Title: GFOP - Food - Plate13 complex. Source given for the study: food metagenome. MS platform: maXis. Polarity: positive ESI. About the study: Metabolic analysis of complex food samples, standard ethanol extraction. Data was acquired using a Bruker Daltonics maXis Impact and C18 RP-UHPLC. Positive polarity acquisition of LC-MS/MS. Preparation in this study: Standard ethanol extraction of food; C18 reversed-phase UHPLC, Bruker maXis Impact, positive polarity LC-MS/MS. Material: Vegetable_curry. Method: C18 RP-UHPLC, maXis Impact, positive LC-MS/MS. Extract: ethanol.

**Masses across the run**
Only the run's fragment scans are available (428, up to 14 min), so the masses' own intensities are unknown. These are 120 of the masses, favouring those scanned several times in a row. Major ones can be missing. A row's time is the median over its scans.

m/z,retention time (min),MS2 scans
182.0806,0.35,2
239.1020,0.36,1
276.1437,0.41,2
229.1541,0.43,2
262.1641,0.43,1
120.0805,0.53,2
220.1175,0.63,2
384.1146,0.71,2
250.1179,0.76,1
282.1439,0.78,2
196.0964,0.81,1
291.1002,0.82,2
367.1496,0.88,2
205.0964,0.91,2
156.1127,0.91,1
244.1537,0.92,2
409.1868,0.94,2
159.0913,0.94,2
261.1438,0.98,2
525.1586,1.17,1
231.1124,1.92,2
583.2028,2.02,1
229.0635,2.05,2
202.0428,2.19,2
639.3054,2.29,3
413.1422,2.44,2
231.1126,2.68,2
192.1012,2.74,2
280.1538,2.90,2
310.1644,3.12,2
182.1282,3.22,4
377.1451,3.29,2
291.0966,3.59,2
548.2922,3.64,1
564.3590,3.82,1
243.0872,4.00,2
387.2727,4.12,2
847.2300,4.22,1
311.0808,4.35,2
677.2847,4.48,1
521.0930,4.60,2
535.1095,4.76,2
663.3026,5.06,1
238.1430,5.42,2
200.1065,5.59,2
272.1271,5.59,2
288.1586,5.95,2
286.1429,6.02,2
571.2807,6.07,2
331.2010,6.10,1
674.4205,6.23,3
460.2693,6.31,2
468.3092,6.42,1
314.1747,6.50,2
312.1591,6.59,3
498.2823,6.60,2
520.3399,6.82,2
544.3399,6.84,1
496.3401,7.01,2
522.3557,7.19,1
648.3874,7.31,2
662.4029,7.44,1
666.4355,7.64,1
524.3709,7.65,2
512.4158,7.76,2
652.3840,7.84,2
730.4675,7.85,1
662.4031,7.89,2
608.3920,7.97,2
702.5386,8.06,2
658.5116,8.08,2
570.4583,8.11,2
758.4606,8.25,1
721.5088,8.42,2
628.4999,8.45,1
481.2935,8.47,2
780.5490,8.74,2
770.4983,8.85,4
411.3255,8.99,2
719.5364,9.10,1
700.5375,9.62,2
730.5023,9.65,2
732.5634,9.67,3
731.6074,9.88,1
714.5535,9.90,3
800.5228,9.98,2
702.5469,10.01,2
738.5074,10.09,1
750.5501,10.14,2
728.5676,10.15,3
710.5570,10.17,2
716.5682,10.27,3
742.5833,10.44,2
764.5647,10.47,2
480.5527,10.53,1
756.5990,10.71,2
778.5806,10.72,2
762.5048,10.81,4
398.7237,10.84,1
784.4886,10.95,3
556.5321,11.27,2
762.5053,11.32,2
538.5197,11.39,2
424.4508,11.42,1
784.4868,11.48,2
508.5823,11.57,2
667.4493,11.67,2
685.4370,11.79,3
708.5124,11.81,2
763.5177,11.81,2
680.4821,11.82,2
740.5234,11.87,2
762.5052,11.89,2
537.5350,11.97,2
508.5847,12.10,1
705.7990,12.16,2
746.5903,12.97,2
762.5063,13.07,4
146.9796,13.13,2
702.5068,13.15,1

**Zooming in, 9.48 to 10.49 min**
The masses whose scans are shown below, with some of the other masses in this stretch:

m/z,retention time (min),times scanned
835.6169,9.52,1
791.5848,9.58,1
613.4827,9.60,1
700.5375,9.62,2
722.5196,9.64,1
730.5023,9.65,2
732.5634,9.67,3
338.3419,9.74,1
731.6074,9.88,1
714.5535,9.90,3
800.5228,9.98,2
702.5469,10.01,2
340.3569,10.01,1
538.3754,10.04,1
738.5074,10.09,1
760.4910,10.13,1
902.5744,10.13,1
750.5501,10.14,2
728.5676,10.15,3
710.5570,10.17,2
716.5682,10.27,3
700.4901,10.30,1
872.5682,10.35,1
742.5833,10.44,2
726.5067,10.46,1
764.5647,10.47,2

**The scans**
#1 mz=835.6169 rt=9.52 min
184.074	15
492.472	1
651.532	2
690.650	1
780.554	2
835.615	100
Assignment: Tentatively the lipid PC 36:2;O2 (C44H84NO10P, [M+NH4]+). Confidence 0.64.
Fragment ions: 835.615 = C44H88N2O10P+ (precursor) | 184.074 = C5H15NO4P+

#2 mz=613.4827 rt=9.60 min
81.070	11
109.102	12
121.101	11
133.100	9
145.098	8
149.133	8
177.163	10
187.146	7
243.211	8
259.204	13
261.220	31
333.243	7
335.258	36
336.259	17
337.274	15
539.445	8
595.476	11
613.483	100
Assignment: C39H65O5+; most likely C39H64O5 as [M+H]+. No structure assigned. Confidence 0.93. Class: Glycerolipids.
Fragment ions: 613.483 = C39H65O5+ (precursor) | 595.476 = C39H63O4+ loss of H2O | 539.445 = C36H59O3+ loss of C3H6O2 | 337.274 = C21H37O3+ | 335.258 = C21H35O3+ | 333.243 = C21H33O3+ | 261.220 = C18H29O+ | 259.204 = C18H27O+ | 243.211 = C18H27+ | 177.163 = C13H21+ | 149.133 = C11H17+ | 133.100 = C10H13+ | 121.101 = C9H13+ | 109.102 = C8H13+ | 81.070 = C6H9+

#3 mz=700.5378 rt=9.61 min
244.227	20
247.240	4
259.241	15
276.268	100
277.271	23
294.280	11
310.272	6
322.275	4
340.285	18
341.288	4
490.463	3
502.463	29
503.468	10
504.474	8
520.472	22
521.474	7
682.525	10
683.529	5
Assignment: Lipid HexCer 33:2;O3 (C39H73NO9, [M+H]+); chains and positions are not fixed. Confidence 0.94.
Fragment ions: 682.525 = C39H72NO8+ loss of H2O | 520.472 = C33H62NO3+ | 504.474 = C33H62NO2+ | 502.463 = C33H60NO2+ | 340.285 = C20H38NO3+ | 322.275 = C20H36NO2+ | 310.272 = C19H36NO2+ | 294.280 = C19H36NO+ | 276.268 = C19H34N+ | 259.241 = C19H31+ | 247.240 = C18H31+ | 244.227 = C14H30NO2+

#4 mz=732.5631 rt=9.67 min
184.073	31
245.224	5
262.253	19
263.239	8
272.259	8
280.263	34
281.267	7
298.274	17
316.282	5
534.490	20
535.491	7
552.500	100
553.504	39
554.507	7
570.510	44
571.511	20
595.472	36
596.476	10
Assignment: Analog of HexCer 34:0;O4; mass difference -2.0157, -H2. 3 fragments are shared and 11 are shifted. Likely C40H77NO10, observed as [M+H]+. Treat the relationship as a lead only.
Fragment ions: 552.500 = C34H66NO4+ | 534.490 = C34H64NO3+ | 316.282 = C18H38NO3+ | 298.274 = C18H36NO2+ | 280.263 = C18H34NO+ | 272.259 = C16H34NO2+ | 262.253 = C18H32N+

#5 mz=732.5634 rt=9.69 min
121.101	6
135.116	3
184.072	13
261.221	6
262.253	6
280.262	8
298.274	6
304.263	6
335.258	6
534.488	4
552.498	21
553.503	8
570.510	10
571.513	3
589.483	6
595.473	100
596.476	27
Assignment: C40H78NO10+; most likely C40H77NO10 as [M+H]+. No structure assigned. Confidence 0.92.
Fragment ions: 595.473 = C32H67O9+ | 589.483 = C37H65O5+ | 570.510 = C34H68NO5+ | 552.498 = C34H66NO4+ | 335.258 = C21H35O3+ | 304.263 = C20H34NO+ | 298.274 = C18H36NO2+ | 280.262 = C18H34NO+ | 262.253 = C18H32N+ | 261.221 = C18H29O+ | 121.101 = C9H13+

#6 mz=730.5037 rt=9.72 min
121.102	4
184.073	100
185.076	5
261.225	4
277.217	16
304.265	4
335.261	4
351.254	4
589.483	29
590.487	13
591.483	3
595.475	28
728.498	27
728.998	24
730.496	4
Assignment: The ion is C39H73NO9P+. Confidence 0.94.
Fragment ions: 730.496 = C39H73NO9P+ (precursor) | 589.483 = C37H65O5+ | 277.217 = C18H29O2+ | 184.073 = C5H15NO4P+

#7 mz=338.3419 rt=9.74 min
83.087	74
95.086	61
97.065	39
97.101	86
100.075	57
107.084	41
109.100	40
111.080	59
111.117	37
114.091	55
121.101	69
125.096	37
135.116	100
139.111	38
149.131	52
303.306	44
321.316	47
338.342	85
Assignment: C22H44NO+; most likely C22H43NO as [M+H]+. No structure assigned. Confidence 0.96. Class: Fatty Acyls.
Fragment ions: 338.342 = C22H44NO+ (precursor) | 321.316 = C22H41O+ loss of NH3 | 303.306 = C22H39+ loss of H2O + NH3 | 149.131 = C11H17+ | 139.111 = C9H15O+ | 135.116 = C10H15+ | 125.096 = C8H13O+ | 121.101 = C9H13+ | 114.091 = C6H12NO+ | 111.117 = C8H15+ | 111.080 = C7H11O+ | 109.100 = C8H13+ | 107.084 = C8H11+ | 100.075 = C5H10NO+ | 97.101 = C7H13+ | 97.065 = C6H9O+ | 95.086 = C7H11+ | 83.087 = C6H11+

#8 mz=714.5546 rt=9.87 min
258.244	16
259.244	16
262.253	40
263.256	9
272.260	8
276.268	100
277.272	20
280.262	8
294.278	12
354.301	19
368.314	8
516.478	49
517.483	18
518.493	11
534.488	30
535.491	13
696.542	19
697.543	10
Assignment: C40H76NO9+; most likely C40H75NO9 as [M+H]+. No structure assigned. Confidence 0.98. Class: Sphingolipids.
Fragment ions: 696.542 = C40H74NO8+ loss of H2O | 534.488 = C34H64NO3+ | 518.493 = C34H64NO2+ | 516.478 = C34H62NO2+ | 368.314 = C22H42NO3+ | 354.301 = C21H40NO3+ | 294.278 = C19H36NO+ | 280.262 = C18H34NO+ | 276.268 = C19H34N+ | 272.260 = C16H34NO2+ | 262.253 = C18H32N+ | 258.244 = C15H32NO2+

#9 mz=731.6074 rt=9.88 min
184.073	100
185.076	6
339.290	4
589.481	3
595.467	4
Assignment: Lipid: SM 36:1;O2 (C41H83N2O6P, [M+H]+). Sum composition; the individual chains are not resolved.
Fragment ions: 184.073 = C5H15NO4P+

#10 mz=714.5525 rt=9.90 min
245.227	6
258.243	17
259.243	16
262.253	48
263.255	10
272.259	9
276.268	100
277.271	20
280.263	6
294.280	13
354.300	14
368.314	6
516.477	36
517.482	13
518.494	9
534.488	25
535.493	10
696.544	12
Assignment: C40H76NO9+; most likely C40H75NO9 as [M+H]+. No structure assigned. Confidence 0.98. Class: Sphingolipids.
Fragment ions: 696.544 = C40H74NO8+ loss of H2O | 534.488 = C34H64NO3+ | 518.494 = C34H64NO2+ | 516.477 = C34H62NO2+ | 368.314 = C22H42NO3+ | 354.300 = C21H40NO3+ | 294.280 = C19H36NO+ | 280.263 = C18H34NO+ | 276.268 = C19H34N+ | 272.259 = C16H34NO2+ | 262.253 = C18H32N+ | 259.243 = C19H31+ | 258.243 = C15H32NO2+ | 245.227 = C18H29+

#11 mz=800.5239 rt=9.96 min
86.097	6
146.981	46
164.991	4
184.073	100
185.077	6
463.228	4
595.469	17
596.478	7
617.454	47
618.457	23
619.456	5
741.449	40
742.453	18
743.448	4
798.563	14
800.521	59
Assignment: The ion is C44H76NNaO8P+. Confidence 0.98. Class: Glycerophospholipids.
Fragment ions: 800.521 = C44H76NNaO8P+ (precursor) | 741.449 = C41H67NaO8P+ loss of C3H9N | 146.981 = C2H5NaO4P+ | 86.097 = C5H12N+

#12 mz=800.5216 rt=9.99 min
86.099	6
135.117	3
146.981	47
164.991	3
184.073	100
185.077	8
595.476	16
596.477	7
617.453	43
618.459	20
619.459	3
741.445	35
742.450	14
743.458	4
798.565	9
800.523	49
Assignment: The ion is C44H76NNaO8P+. Confidence 0.98. Class: Glycerophospholipids.
Fragment ions: 800.523 = C44H76NNaO8P+ (precursor) | 741.445 = C41H67NaO8P+ loss of C3H9N | 146.981 = C2H5NaO4P+

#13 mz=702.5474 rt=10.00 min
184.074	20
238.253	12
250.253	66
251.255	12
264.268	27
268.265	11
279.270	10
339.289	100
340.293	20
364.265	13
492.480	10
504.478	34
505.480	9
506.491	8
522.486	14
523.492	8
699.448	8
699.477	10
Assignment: The ion is C39H77NO7P+. Confidence 0.93. Class: Glycerophospholipids. This scan alone may not settle the call.
Fragment ions: 522.486 = C33H64NO3+ | 506.491 = C33H64NO2+ | 504.478 = C33H62NO2+ | 364.265 = C25H34NO+ | 339.289 = C21H39O3+ | 279.270 = C19H35O+ | 264.268 = C18H34N+ | 250.253 = C17H32N+ | 238.253 = C16H32N+ | 184.074 = C5H15NO4P+

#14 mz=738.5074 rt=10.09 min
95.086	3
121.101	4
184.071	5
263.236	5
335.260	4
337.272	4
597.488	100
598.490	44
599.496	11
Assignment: Level 3: PE 36:5 | C41H72NO8P | [M+H]+. Only the total of carbons and double bonds is known.
Fragment ions: 597.488 = C39H65O4+ | 263.236 = C18H31O+

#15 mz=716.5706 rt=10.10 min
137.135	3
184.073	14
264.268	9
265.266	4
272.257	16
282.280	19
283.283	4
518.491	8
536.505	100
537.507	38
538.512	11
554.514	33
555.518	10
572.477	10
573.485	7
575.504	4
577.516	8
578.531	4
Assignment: The ion is C40H78NO9+. Confidence 0.99. Class: Sphingolipids.
Fragment ions: 577.516 = C37H69O4+ | 575.504 = C37H67O4+ | 573.485 = C37H65O4+ | 554.514 = C34H68NO4+ | 536.505 = C34H66NO3+ | 518.491 = C34H64NO2+ | 282.280 = C18H36NO+ | 272.257 = C16H34NO2+ | 264.268 = C18H34N+

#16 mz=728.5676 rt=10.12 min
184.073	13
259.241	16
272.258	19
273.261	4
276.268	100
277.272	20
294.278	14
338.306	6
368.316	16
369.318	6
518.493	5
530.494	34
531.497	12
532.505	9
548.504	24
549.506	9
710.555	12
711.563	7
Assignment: Lipid HexCer 35:2;O3 (C41H77NO9, [M+H]+); chains and positions are not fixed. Confidence 0.95.
Fragment ions: 710.555 = C41H76NO8+ loss of H2O | 548.504 = C35H66NO3+ | 532.505 = C35H66NO2+ | 530.494 = C35H64NO2+ | 518.493 = C34H64NO2+ | 368.316 = C22H42NO3+ | 338.306 = C21H40NO2+ | 294.278 = C19H36NO+ | 276.268 = C19H34N+ | 272.258 = C16H34NO2+ | 259.241 = C19H31+

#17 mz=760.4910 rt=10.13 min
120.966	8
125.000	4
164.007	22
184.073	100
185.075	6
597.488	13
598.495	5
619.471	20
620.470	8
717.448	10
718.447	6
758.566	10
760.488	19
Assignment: Appears at about the same time as scan 14, and the two masses fit one molecule, C41H72NO8P, as [M+H]+ there and [M+Na]+ here. The ion is then C41H72NNaO8P+.
Fragment ions: 760.488 = C41H72NNaO8P+ (precursor) | 717.448 = C39H67NaO8P+ loss of C2H5N | 620.470 = C40H62NO4+ | 164.007 = C2H8NNaO4P+

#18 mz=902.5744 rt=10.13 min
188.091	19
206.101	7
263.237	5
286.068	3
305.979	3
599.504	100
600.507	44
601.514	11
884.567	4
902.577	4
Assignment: C47H85NO13P+; most likely C47H84NO13P as [M+H]+. No structure assigned. Confidence 0.97. Class: Glycerophospholipids.
Structure candidates for C47H84NO13P [M+H]+, most likely first: CCCCCC=CCC=CCCCCCCCC(=O)OCC(COP(=O)(O)OCCNCC1(O)OCC(O)C(O)C1O)OC(=O)CCCCCCCC=CCC=CCCCCC (in silico) 22% | something else 78%
Fragment ions: 902.577 = C47H85NO13P+ (precursor) | 599.504 = C39H67O4+ | 263.237 = C18H31O+ | 206.101 = C8H16NO5+ | 188.091 = C8H14NO4+

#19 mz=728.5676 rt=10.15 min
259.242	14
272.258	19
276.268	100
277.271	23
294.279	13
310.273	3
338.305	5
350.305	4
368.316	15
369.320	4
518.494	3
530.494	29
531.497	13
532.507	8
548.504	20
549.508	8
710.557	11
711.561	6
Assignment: Lipid HexCer 35:2;O3 (C41H77NO9, [M+H]+); chains and positions are not fixed. Confidence 0.96.
Fragment ions: 710.557 = C41H76NO8+ loss of H2O | 548.504 = C35H66NO3+ | 532.507 = C35H66NO2+ | 530.494 = C35H64NO2+ | 368.316 = C22H42NO3+ | 338.305 = C21H40NO2+ | 294.279 = C19H36NO+ | 276.268 = C19H34N+ | 272.258 = C16H34NO2+ | 259.242 = C19H31+

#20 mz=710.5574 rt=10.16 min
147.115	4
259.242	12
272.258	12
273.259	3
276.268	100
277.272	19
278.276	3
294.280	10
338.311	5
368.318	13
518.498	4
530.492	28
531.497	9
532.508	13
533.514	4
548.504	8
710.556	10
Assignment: Comes out with scan 16, and together they fit one molecule, C41H77NO9, as [M+H]+ there and [M+H-H2O]+ here. That would make the ion C41H76NO8+.
Fragment ions: 710.556 = C41H76NO8+ (precursor) | 548.504 = C35H66NO3+ | 532.508 = C35H66NO2+ | 530.492 = C35H64NO2+ | 368.318 = C22H42NO3+ | 294.280 = C19H36NO+ | 276.268 = C19H34N+ | 272.258 = C16H34NO2+ | 259.242 = C19H31+

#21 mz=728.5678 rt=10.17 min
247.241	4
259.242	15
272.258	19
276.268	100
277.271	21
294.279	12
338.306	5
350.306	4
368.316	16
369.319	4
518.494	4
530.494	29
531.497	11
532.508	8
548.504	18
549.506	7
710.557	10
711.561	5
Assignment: Lipid HexCer 35:2;O3 (C41H77NO9, [M+H]+); chains and positions are not fixed. Confidence 0.96.
Fragment ions: 710.557 = C41H76NO8+ loss of H2O | 548.504 = C35H66NO3+ | 532.508 = C35H66NO2+ | 530.494 = C35H64NO2+ | 368.316 = C22H42NO3+ | 338.306 = C21H40NO2+ | 294.279 = C19H36NO+ | 276.268 = C19H34N+ | 272.258 = C16H34NO2+ | 259.242 = C19H31+

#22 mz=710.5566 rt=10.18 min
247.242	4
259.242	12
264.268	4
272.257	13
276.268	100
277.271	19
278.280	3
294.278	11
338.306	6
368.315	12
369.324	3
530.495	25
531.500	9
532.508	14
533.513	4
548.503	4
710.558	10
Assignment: Elutes with scan 16, and the two masses fit one molecule, C41H77NO9, as [M+H]+ there and [M+H-H2O]+ here. That would make the ion C41H76NO8+.
Fragment ions: 710.558 = C41H76NO8+ (precursor) | 548.503 = C35H66NO3+ | 532.508 = C35H66NO2+ | 530.495 = C35H64NO2+ | 368.315 = C22H42NO3+ | 338.306 = C21H40NO2+ | 294.278 = C19H36NO+ | 276.268 = C19H34N+ | 272.257 = C16H34NO2+ | 264.268 = C18H34N+ | 259.242 = C19H31+ | 247.242 = C18H31+

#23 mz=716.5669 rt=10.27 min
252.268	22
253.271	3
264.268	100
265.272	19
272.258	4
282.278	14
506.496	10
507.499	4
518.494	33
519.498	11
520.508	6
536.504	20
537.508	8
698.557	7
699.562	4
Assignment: C40H78NO9+; most likely C40H77NO9 as [M+H]+. No structure assigned. Confidence 1.00.
Fragment ions: 698.557 = C40H76NO8+ loss of H2O | 536.504 = C34H66NO3+ | 520.508 = C34H66NO2+ | 518.494 = C34H64NO2+ | 506.496 = C33H64NO2+ | 282.278 = C18H36NO+ | 272.258 = C16H34NO2+ | 264.268 = C18H34N+ | 252.268 = C17H34N+

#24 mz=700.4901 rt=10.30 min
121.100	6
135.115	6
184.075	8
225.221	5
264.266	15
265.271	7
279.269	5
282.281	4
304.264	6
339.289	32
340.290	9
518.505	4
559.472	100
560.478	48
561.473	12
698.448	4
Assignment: Level 4: C38H71NO8P+.
Fragment ions: 559.472 = C36H63O4+ | 339.289 = C21H39O3+ | 304.264 = C20H34NO+ | 279.269 = C19H35O+ | 264.266 = C18H34N+ | 225.221 = C15H29O+ | 184.075 = C12H10NO+ | 121.100 = C9H13+

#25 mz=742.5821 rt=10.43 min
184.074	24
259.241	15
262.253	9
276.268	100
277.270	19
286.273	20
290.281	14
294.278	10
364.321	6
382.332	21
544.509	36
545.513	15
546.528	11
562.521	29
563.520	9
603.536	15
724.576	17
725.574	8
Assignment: Lipid HexCer 36:2;O3 (C42H79NO9, [M+H]+); chains and positions are not fixed. Confidence 0.93.
Fragment ions: 724.576 = C42H78NO8+ loss of H2O | 603.536 = C39H71O4+ | 563.520 = C40H67O+ | 562.521 = C36H68NO3+ | 544.509 = C36H66NO2+ | 382.332 = C23H44NO3+ | 364.321 = C23H42NO2+ | 294.278 = C19H36NO+ | 290.281 = C20H36N+ | 286.273 = C17H36NO2+ | 276.268 = C19H34N+ | 262.253 = C18H32N+ | 259.241 = C19H31+

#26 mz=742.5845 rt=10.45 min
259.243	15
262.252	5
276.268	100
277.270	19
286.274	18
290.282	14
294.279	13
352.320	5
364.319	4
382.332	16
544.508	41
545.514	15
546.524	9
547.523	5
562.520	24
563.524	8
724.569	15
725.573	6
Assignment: Lipid HexCer 36:2;O3 (C42H79NO9, [M+H]+); chains and positions are not fixed. Confidence 0.95.
Fragment ions: 724.569 = C42H78NO8+ loss of H2O | 562.520 = C36H68NO3+ | 547.523 = C40H67+ | 546.524 = C36H68NO2+ | 544.508 = C36H66NO2+ | 382.332 = C23H44NO3+ | 364.319 = C23H42NO2+ | 352.320 = C22H42NO2+ | 294.279 = C19H36NO+ | 290.282 = C20H36N+ | 286.274 = C17H36NO2+ | 276.268 = C19H34N+ | 262.252 = C18H32N+ | 259.243 = C19H31+

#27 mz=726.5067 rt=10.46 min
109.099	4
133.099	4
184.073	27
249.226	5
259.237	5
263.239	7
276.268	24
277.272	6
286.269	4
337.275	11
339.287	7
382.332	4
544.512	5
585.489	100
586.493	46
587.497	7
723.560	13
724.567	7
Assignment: The ion is C40H73NO8P+. Confidence 1.00. Class: Glycerophospholipids.
Fragment ions: 585.489 = C38H65O4+ | 382.332 = C23H44NO3+ | 339.287 = C21H39O3+ | 337.275 = C21H37O3+ | 276.268 = C19H34N+ | 263.239 = C18H31O+ | 184.073 = C5H15NO4P+

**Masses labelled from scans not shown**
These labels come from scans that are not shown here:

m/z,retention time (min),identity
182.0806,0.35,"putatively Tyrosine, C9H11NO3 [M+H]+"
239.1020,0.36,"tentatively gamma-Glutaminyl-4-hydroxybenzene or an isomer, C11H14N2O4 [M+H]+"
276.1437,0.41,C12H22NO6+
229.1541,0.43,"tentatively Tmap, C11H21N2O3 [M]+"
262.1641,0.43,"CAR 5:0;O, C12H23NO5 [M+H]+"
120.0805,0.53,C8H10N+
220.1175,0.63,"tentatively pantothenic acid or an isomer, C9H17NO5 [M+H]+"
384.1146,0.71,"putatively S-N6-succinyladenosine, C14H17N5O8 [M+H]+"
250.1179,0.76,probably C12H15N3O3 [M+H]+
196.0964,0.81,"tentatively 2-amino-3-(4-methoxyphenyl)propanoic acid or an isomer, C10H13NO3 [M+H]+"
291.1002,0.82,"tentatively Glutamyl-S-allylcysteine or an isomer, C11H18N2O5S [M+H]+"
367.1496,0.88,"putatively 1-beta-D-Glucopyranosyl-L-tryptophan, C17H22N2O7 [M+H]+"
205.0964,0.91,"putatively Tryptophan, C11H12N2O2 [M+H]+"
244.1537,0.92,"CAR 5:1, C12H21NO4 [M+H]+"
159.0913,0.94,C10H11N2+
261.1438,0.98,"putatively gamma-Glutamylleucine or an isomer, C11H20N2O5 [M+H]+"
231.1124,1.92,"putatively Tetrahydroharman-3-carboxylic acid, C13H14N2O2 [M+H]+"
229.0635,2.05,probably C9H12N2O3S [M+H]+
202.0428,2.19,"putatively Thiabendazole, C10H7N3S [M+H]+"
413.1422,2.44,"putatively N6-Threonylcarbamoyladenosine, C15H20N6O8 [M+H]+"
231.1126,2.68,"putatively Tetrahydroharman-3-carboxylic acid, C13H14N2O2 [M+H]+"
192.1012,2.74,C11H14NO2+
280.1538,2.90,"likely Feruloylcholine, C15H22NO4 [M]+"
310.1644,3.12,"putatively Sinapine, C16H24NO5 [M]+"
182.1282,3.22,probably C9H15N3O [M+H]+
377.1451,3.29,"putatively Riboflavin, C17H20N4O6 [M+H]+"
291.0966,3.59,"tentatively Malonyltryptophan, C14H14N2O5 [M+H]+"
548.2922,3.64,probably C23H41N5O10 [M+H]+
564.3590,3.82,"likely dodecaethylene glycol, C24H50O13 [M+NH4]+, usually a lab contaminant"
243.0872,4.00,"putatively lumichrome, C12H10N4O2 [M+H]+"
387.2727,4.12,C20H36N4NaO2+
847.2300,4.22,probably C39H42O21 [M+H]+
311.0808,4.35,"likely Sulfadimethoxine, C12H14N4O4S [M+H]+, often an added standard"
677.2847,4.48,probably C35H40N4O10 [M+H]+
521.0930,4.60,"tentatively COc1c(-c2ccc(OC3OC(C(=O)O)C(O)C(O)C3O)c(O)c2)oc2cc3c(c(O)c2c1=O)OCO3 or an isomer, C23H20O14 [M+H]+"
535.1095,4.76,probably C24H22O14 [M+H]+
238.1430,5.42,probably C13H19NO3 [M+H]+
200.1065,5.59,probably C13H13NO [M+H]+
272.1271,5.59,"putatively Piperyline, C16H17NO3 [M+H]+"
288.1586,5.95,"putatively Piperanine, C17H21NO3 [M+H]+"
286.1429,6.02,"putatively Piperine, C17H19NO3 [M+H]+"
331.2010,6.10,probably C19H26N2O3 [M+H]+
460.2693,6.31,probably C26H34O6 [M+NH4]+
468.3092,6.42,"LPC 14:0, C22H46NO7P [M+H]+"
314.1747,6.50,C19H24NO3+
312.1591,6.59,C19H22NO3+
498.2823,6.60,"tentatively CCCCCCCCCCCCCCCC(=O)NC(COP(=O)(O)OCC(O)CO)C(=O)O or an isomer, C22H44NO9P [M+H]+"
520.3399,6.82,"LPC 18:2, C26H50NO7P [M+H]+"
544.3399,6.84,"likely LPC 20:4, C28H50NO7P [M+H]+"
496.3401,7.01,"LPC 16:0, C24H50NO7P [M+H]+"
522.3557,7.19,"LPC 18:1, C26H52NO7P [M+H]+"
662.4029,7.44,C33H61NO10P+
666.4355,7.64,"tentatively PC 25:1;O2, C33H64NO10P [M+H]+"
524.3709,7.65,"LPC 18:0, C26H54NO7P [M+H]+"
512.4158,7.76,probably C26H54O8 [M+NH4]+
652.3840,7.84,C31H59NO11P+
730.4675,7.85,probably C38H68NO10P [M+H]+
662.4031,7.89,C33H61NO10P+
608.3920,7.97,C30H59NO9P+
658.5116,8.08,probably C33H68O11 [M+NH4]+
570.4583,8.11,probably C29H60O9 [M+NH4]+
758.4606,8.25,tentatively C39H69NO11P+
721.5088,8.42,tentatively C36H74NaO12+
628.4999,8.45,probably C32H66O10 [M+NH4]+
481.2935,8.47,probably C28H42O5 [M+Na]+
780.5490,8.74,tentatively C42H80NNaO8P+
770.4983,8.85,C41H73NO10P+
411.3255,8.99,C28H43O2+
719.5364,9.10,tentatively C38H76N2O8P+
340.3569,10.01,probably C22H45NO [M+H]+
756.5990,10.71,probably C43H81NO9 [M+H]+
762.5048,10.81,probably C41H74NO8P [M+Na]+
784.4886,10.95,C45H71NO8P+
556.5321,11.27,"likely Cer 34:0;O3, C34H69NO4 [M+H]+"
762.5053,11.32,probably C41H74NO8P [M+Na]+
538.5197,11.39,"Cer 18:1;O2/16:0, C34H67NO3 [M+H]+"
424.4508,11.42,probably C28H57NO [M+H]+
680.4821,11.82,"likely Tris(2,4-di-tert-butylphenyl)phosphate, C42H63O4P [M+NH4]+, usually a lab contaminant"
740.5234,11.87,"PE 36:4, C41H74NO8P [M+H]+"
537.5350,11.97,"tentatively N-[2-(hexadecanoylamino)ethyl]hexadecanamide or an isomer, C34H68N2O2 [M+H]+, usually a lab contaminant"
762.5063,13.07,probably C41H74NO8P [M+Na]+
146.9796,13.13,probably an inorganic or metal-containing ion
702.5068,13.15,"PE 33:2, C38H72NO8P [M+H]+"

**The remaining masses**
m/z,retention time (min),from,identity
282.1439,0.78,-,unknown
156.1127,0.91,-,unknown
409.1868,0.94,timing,probably [2M+H]+ of the molecule that gives 205.0964 (putatively Tryptophan)
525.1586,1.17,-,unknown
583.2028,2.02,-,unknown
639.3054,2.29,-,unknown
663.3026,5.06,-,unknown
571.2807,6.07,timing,probably [2M+H]+ of the molecule that gives 286.1429 (putatively Piperine)
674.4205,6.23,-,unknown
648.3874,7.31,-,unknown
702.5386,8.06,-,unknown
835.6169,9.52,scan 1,"tentatively PC 36:2;O2, C44H84NO10P [M+NH4]+"
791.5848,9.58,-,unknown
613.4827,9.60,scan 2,probably C39H64O5 [M+H]+
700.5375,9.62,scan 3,"HexCer 33:2;O3, C39H73NO9 [M+H]+"
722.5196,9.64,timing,probably [M+Na]+ of the molecule that gives 700.5375 (HexCer 33:2;O3)
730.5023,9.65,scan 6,C39H73NO9P+
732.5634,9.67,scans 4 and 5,probably C40H77NO10 [M+H]+
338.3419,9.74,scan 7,probably C22H43NO [M+H]+
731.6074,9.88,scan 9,"SM 36:1;O2, C41H83N2O6P [M+H]+"
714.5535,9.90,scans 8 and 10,probably C40H75NO9 [M+H]+
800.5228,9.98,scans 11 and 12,C44H76NNaO8P+
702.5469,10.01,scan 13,probably C39H77NO7P+
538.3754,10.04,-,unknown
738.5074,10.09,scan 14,"PE 36:5, C41H72NO8P [M+H]+"
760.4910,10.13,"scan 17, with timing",probably [M+Na]+ of the molecule that gives 738.5074 (PE 36:5)
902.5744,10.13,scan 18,probably C47H84NO13P [M+H]+
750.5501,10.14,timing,probably [M+Na]+ of the molecule that gives 728.5676 (HexCer 35:2;O3)
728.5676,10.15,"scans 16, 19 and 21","HexCer 35:2;O3, C41H77NO9 [M+H]+"
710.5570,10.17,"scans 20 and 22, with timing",probably [M+H-H2O]+ of the molecule that gives 728.5676 (HexCer 35:2;O3)
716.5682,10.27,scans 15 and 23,probably C40H77NO9 [M+H]+
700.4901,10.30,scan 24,C38H71NO8P+
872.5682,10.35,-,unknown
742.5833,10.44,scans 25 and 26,"HexCer 36:2;O3, C42H79NO9 [M+H]+"
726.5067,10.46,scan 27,C40H73NO8P+
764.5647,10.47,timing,probably [M+Na]+ of the molecule that gives 742.5833 (HexCer 36:2;O3)
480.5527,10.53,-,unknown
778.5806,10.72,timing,probably [M+Na]+ of the molecule that gives 756.5990 (C43H81NO9)
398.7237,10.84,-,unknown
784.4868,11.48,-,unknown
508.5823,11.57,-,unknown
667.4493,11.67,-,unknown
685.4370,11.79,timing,"probably [M+Na]+ of the molecule that gives 680.4821 (likely Tris(2,4-di-tert-butylphenyl)phosphate), usually a lab contaminant"
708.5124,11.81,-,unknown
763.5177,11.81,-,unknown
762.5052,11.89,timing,probably [M+Na]+ of the molecule that gives 740.5234 (PE 36:4)
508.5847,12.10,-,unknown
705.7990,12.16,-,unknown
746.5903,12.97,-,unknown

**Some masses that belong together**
- At 0.91 min, 2 masses probably come from one molecule, putatively Tryptophan (C11H12N2O2): 205.0964 [M+H]+ and 409.1868 [2M+H]+.
- At 6.02 min, 2 masses probably come from one molecule, putatively Piperine (C17H19NO3): 286.1429 [M+H]+ and 571.2807 [2M+H]+.
- At 9.62 min, 2 masses probably come from one molecule, HexCer 33:2;O3 (C39H73NO9): 700.5375 [M+H]+ and 722.5196 [M+Na]+.
- At 10.09 min, 2 masses probably come from one molecule, PE 36:5 (C41H72NO8P): 738.5074 [M+H]+ and 760.4910 [M+Na]+.
- At 10.15 min, 3 masses probably come from one molecule, HexCer 35:2;O3 (C41H77NO9): 728.5676 [M+H]+, 750.5501 [M+Na]+ and 710.5570 [M+H-H2O]+.
- At 10.44 min, 2 masses probably come from one molecule, HexCer 36:2;O3 (C42H79NO9): 742.5833 [M+H]+ and 764.5647 [M+Na]+.
- At 10.71 min, 2 masses probably come from one molecule, C43H81NO9: 756.5990 [M+H]+ and 778.5806 [M+Na]+.
- At 11.82 min, 2 masses probably come from one molecule, likely Tris(2,4-di-tert-butylphenyl)phosphate (C42H63O4P), usually a lab contaminant: 680.4821 [M+NH4]+ and 685.4370 [M+Na]+.
- At 11.87 min, 2 masses probably come from one molecule, PE 36:4 (C41H74NO8P): 740.5234 [M+H]+ and 762.5052 [M+Na]+.